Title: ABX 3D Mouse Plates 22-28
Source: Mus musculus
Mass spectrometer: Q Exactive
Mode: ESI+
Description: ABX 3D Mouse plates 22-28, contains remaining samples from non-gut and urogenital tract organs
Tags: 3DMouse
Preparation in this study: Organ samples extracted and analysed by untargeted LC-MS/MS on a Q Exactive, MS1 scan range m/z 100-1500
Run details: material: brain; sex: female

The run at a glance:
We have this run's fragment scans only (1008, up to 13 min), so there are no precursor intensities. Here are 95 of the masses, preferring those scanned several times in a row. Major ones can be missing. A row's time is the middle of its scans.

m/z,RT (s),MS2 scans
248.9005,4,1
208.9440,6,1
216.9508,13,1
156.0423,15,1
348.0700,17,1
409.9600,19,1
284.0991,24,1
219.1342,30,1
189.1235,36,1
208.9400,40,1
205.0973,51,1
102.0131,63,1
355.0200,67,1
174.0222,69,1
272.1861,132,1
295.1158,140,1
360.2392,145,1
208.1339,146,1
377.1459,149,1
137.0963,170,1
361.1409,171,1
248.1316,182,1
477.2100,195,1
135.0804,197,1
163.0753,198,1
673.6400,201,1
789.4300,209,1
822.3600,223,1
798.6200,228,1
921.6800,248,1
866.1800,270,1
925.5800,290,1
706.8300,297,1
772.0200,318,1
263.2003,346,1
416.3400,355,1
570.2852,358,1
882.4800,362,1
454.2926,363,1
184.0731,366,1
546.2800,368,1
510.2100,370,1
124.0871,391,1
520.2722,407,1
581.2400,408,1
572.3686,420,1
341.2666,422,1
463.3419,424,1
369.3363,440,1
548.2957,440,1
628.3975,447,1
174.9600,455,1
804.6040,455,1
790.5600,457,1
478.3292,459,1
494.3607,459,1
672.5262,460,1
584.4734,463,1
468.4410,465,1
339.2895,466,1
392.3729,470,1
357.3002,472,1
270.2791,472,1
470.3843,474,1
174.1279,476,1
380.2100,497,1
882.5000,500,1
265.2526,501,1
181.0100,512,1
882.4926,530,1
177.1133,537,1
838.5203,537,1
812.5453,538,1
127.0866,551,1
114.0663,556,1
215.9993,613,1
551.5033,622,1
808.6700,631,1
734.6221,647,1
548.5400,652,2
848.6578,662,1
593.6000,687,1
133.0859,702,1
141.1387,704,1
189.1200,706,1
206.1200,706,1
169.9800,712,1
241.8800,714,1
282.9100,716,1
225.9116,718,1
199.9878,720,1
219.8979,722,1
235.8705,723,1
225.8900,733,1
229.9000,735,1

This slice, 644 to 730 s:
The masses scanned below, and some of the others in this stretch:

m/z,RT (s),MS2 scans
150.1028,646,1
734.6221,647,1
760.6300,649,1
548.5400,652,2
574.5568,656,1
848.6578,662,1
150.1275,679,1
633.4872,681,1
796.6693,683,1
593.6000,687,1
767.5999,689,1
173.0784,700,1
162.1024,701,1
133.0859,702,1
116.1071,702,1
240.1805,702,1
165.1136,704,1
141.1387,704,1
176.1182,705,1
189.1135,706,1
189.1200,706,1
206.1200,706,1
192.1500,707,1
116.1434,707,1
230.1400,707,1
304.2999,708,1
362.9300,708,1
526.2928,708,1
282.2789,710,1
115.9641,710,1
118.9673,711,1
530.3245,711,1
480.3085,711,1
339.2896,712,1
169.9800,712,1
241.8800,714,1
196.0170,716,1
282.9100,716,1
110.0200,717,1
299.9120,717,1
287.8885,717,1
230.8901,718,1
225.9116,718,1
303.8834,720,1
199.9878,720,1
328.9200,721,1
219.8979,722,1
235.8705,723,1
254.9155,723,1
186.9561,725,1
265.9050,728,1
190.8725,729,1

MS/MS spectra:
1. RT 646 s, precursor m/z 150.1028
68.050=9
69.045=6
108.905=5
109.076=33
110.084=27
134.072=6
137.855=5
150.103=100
Ion formula C8H12N3+; adduct and structure open.
Peak formulas, by exact mass: 150.103: C8H12N3+ precursor; 134.072: C7H8N3+ loss of CH4; 109.076: C6H9N2+ loss of C2H3N; 69.045: C3H5N2+ loss of C5H7N; 68.050: C4H6N+ loss of C4H6N2

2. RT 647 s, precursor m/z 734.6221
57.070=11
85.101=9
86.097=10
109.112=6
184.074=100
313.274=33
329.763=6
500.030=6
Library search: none. Formula candidates: C45H85NO4P+, score 0.19. Small ions: 86.097 C5H12N+, 85.101 C6H13+, 57.070 C4H9+.

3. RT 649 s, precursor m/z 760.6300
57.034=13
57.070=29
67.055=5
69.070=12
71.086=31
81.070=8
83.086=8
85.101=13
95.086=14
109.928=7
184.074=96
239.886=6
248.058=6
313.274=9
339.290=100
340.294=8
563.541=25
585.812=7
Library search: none. Formula: undetermined. Small ions: 95.086 C7H11+, 85.101 C6H13+, 83.086 C6H11+, 81.070 C6H9+, 71.086 C5H11+, 69.070 C5H9+, 67.055 C5H7+, 57.070 C4H9+, 57.034 C3H5O+.

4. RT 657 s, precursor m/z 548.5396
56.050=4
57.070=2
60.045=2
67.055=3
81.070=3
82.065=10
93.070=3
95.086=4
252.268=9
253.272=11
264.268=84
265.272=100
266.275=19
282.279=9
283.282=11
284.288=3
Level 3: Cer 18:1;O2/18:0 | C36H71NO3 | [M+H-H2O]+.
Peak formulas, by exact mass: 282.279: C18H36NO+; 264.268: C18H34N+; 252.268: C17H34N+; 82.065: C5H8N+

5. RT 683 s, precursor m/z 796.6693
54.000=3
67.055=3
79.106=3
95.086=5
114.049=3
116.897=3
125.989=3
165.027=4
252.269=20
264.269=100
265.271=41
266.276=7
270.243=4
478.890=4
Lipid: HexCer 18:1;O2/23:1 (C47H89NO8, [M+H]+). Double-bond positions are not determined.
Peak formulas, by exact mass: 264.269: C18H34N+; 252.269: C17H34N+; 95.086: C7H11+

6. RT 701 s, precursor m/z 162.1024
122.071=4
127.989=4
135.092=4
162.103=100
Ion C9H12N3+, likely [M+H]+ of C9H11N3; structure open.
Peak formulas, by exact mass: 162.103: C9H12N3+ precursor; 135.092: C8H11N2+ loss of HCN; 122.071: C6H8N3+ loss of C3H4

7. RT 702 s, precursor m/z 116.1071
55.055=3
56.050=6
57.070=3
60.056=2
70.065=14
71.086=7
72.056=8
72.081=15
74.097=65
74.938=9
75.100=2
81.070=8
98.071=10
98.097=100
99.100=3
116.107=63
Ion formula C6H14NO+; adduct and structure open.
Peak formulas, by exact mass: 116.107: C6H14NO+ precursor; 98.097: C6H12N+ loss of H2O; 81.070: C6H9+ loss of H2O + NH3; 74.097: C4H12N+ loss of C2H2O; 72.081: C4H10N+ loss of C2H4O; 71.086: C5H11+ loss of CH3NO; 70.065: C4H8N+ loss of C2H6O; 56.050: C3H6N+ loss of C3H8O

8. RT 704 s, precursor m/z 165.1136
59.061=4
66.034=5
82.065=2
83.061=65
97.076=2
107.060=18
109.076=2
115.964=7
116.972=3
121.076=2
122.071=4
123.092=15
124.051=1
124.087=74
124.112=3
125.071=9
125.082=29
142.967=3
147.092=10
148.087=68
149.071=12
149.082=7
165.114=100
Ion formula C8H13N4+; adduct and structure open.
Peak formulas, by exact mass: 165.114: C8H13N4+ precursor; 149.082: C7H9N4+ loss of CH4; 148.087: C8H10N3+ loss of NH3; 125.082: C5H9N4+ loss of C3H4; 124.087: C6H10N3+ loss of C2H3N; 123.092: C7H11N2+ loss of CH2N2; 122.071: C6H8N3+ loss of C2H5N; 107.060: C6H7N2+ loss of C2H6N2; 83.061: C4H7N2+ loss of C4H6N2; 66.034: C4H4N+ loss of C4H9N3; 59.061: C2H7N2+

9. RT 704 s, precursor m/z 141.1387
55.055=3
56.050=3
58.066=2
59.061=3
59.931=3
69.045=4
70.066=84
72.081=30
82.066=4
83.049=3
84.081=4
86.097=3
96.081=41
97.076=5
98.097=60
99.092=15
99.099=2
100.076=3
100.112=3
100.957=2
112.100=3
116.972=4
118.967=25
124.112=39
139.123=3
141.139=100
Ion C8H17N2+, likely [M+H]+ of C8H16N2; structure open.
Peak formulas, by exact mass: 141.139: C8H17N2+ precursor; 124.112: C8H14N+ loss of NH3; 100.112: C6H14N+ loss of C2H3N; 99.092: C5H11N2+ loss of C3H6; 98.097: C6H12N+ loss of C2H5N; 97.076: C5H9N2+ loss of C3H8; 96.081: C6H10N+ loss of C2H7N; 84.081: C5H10N+ loss of C3H7N; 82.066: C5H8N+ loss of C3H9N; 72.081: C4H10N+ loss of C4H7N; 70.066: C4H8N+ loss of C4H9N; 69.045: C3H5N2+ loss of C5H12; 56.050: C3H6N+ loss of C5H11N

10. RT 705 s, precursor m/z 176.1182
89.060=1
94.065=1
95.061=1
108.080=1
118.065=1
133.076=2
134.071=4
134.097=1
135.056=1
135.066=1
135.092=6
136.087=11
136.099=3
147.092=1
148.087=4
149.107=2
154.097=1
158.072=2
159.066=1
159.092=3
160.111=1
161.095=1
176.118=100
Ion formula C10H14N3+; adduct and structure open.
Peak formulas, by exact mass: 176.118: C10H14N3+ precursor; 161.095: C9H11N3+•; 159.092: C10H11N2+ loss of NH3; 149.107: C9H13N2+ loss of HCN; 148.087: C8H10N3+ loss of C2H4; 147.092: C9H11N2+ loss of CH3N; 136.099: C8H12N2+•; 136.087: C7H10N3+ loss of C3H4; 135.092: C8H11N2+ loss of C2H3N; 134.097: C9H12N+ loss of CH2N2; 134.071: C7H8N3+ loss of C3H6; 133.076: C8H9N2+ loss of C2H5N; 118.065: C8H8N+ loss of C2H6N2; 108.080: C7H10N+ loss of C3H4N2; 95.061: C5H7N2+ loss of C5H7N; 94.065: C6H8N+ loss of C4H6N2

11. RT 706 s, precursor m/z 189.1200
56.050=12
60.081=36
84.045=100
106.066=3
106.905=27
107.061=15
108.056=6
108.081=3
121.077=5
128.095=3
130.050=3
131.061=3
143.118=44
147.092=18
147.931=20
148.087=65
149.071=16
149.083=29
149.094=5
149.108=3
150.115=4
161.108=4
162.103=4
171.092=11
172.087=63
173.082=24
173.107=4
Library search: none. Formula: undetermined. Small ions: 60.081 C3H10N+.

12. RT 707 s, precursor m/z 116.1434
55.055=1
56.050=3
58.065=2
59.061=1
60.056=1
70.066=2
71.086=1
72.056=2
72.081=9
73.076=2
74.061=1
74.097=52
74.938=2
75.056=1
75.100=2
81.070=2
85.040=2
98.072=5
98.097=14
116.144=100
Ion C7H18N+, likely [M+H]+ of C7H17N; structure open. Class: Organonitrogen compounds.
Peak formulas, by exact mass: 116.144: C7H18N+ precursor; 74.097: C4H12N+ loss of C3H6; 72.081: C4H10N+ loss of C3H8
Candidates for C7H17N [M+H]+, with the chance of each: N,N-diethylpropan-2-amine, CCN(CC)C(C)C 0.10; CCCN(CC)CC 0.06; not listed 0.84

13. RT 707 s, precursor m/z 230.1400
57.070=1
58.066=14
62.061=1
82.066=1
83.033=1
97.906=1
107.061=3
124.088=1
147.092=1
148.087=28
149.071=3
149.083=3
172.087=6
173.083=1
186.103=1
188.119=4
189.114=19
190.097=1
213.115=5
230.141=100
Ion formula C12H16N5+; adduct and structure open. Class: Diazines.
Peak formulas, by exact mass: 230.141: C12H16N5+ precursor; 189.114: C10H13N4+ loss of C2H3N; 188.119: C11H14N3+ loss of CH2N2; 172.087: C10H10N3+ loss of C2H6N2; 149.083: C7H9N4+ loss of C5H7N; 148.087: C8H10N3+ loss of C4H6N2; 107.061: C6H7N2+; 58.066: C3H8N+; 57.070: C4H9+

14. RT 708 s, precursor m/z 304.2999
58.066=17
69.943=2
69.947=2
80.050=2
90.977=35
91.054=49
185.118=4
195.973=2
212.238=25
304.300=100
[M]+ of C21H38N: Benzododecinium, CCCCCCCCCCCC[N+](C)(C)Cc1ccccc1, or an isomer much like it. Class: Benzene and substituted derivatives.
Peak formulas, by exact mass: 304.300: C21H38N+ precursor; 212.238: C14H30N+ loss of C7H8; 91.054: C7H7+; 58.066: C3H8N+
Candidates for C21H38N [M]+, with the chance of each: Benzododecinium, CCCCCCCCCCCC[N+](C)(C)Cc1ccccc1 0.46; not listed 0.54

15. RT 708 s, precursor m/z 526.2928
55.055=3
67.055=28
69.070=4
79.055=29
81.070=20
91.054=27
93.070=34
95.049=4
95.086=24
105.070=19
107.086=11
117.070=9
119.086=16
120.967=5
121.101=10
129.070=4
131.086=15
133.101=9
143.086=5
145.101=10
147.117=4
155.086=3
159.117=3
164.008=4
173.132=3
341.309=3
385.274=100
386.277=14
Lipid: LPE 22:6 (C27H44NO7P, [M+H]+).
Peak formulas, by exact mass: 385.274: C25H37O3+; 145.101: C11H13+; 143.086: C11H11+; 133.101: C10H13+; 131.086: C10H11+; 121.101: C9H13+; 119.086: C9H11+; 117.070: C9H9+; 107.086: C8H11+; 105.070: C8H9+; 95.086: C7H11+; 93.070: C7H9+; 91.054: C7H7+; 81.070: C6H9+; 79.055: C6H7+; 67.055: C5H7+

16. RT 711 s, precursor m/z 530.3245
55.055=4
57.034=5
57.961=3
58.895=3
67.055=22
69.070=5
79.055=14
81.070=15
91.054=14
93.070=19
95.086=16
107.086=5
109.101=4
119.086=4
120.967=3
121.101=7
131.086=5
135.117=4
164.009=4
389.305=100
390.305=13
Level 3: LPE 22:4 | C27H48NO7P | [M+H]+. Double-bond position and branching are not determined.
Peak formulas, by exact mass: 389.305: C25H41O3+; 135.117: C10H15+; 131.086: C10H11+; 121.101: C9H13+; 119.086: C9H11+; 109.101: C8H13+; 107.086: C8H11+; 95.086: C7H11+; 93.070: C7H9+; 91.054: C7H7+; 81.070: C6H9+; 79.055: C6H7+; 69.070: C5H9+; 67.055: C5H7+; 57.034: C3H5O+

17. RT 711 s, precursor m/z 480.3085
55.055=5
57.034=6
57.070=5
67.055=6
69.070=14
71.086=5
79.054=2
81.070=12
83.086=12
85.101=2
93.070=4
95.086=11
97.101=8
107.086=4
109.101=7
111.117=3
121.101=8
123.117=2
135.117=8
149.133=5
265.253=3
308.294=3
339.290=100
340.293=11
[M+H]+ of LPE 18:1, C23H46NO7P (rule-based lipid annotation).
Peak formulas, by exact mass: 339.290: C21H39O3+; 149.133: C11H17+; 135.117: C10H15+; 121.101: C9H13+; 109.101: C8H13+; 107.086: C8H11+; 97.101: C7H13+; 95.086: C7H11+; 83.086: C6H11+; 81.070: C6H9+; 71.086: C5H11+; 69.070: C5H9+; 67.055: C5H7+; 57.070: C4H9+; 57.034: C3H5O+; 55.055: C4H7+

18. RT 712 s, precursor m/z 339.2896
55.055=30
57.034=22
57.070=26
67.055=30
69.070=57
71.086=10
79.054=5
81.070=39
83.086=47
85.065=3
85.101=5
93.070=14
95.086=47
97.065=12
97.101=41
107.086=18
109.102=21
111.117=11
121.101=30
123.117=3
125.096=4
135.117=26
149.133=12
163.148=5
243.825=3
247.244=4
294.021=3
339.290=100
Ion formula C21H39O3+; adduct and structure open. Class: Glycerolipids.
Peak formulas, by exact mass: 339.290: C21H39O3+ precursor; 163.148: C12H19+; 149.133: C11H17+; 135.117: C10H15+; 125.096: C8H13O+; 123.117: C9H15+; 121.101: C9H13+; 111.117: C8H15+; 109.102: C8H13+; 107.086: C8H11+; 97.101: C7H13+; 97.065: C6H9O+; 95.086: C7H11+; 93.070: C7H9+; 85.101: C6H13+; 85.065: C5H9O+; 83.086: C6H11+; 81.070: C6H9+; 79.054: C6H7+; 71.086: C5H11+; 69.070: C5H9+; 67.055: C5H7+; 57.070: C4H9+; 57.034: C3H5O+; 55.055: C4H7+

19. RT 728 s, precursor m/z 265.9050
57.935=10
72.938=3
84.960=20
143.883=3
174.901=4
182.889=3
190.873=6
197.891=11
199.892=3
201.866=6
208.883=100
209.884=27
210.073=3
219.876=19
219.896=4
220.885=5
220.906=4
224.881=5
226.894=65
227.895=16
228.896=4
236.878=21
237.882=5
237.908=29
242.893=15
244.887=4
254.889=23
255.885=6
Reads as inorganic or metal-containing ion.

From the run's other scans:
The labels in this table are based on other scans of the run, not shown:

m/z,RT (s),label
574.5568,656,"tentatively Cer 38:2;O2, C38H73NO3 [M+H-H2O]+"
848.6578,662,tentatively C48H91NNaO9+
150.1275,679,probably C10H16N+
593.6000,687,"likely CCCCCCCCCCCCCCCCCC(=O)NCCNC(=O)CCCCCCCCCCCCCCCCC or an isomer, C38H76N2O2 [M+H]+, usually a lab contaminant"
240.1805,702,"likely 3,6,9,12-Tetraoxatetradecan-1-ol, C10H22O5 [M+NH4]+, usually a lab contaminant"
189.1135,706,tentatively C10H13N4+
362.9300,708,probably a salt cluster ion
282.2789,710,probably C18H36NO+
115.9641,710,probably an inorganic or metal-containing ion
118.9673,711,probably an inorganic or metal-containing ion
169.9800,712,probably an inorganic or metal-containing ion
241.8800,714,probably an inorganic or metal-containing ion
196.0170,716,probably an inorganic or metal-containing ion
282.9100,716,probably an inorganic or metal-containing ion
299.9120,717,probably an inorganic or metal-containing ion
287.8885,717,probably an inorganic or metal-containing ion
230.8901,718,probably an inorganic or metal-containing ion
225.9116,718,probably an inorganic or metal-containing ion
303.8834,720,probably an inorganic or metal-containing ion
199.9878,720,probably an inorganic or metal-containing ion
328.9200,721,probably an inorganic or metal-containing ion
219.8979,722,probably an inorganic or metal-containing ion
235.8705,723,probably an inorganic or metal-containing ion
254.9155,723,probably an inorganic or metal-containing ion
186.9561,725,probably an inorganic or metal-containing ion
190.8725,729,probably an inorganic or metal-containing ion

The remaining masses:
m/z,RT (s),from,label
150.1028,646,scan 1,C8H12N3+
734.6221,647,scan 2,unassigned
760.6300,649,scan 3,unassigned
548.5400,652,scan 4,"Cer 18:1;O2/18:0, C36H71NO3 [M+H-H2O]+"
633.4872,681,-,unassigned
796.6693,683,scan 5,"HexCer 18:1;O2/23:1, C47H89NO8 [M+H]+"
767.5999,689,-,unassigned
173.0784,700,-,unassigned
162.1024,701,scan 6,probably C9H11N3 [M+H]+
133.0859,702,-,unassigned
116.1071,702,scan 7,C6H14NO+
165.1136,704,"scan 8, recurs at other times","C8H13N4+ (perhaps background, or a peak's tail)"
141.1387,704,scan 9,probably C8H16N2 [M+H]+
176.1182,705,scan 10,C10H14N3+
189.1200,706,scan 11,unassigned
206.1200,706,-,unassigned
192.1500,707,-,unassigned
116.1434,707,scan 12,probably C7H17N [M+H]+
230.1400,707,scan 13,C12H16N5+
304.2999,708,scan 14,"Benzododecinium or an isomer, C21H38N [M]+, usually a lab contaminant"
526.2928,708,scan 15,"LPE 22:6, C27H44NO7P [M+H]+"
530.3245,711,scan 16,"LPE 22:4, C27H48NO7P [M+H]+"
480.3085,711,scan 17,"LPE 18:1, C23H46NO7P [M+H]+"
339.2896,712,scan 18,C21H39O3+
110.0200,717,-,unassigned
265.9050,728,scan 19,probably an inorganic or metal-containing ion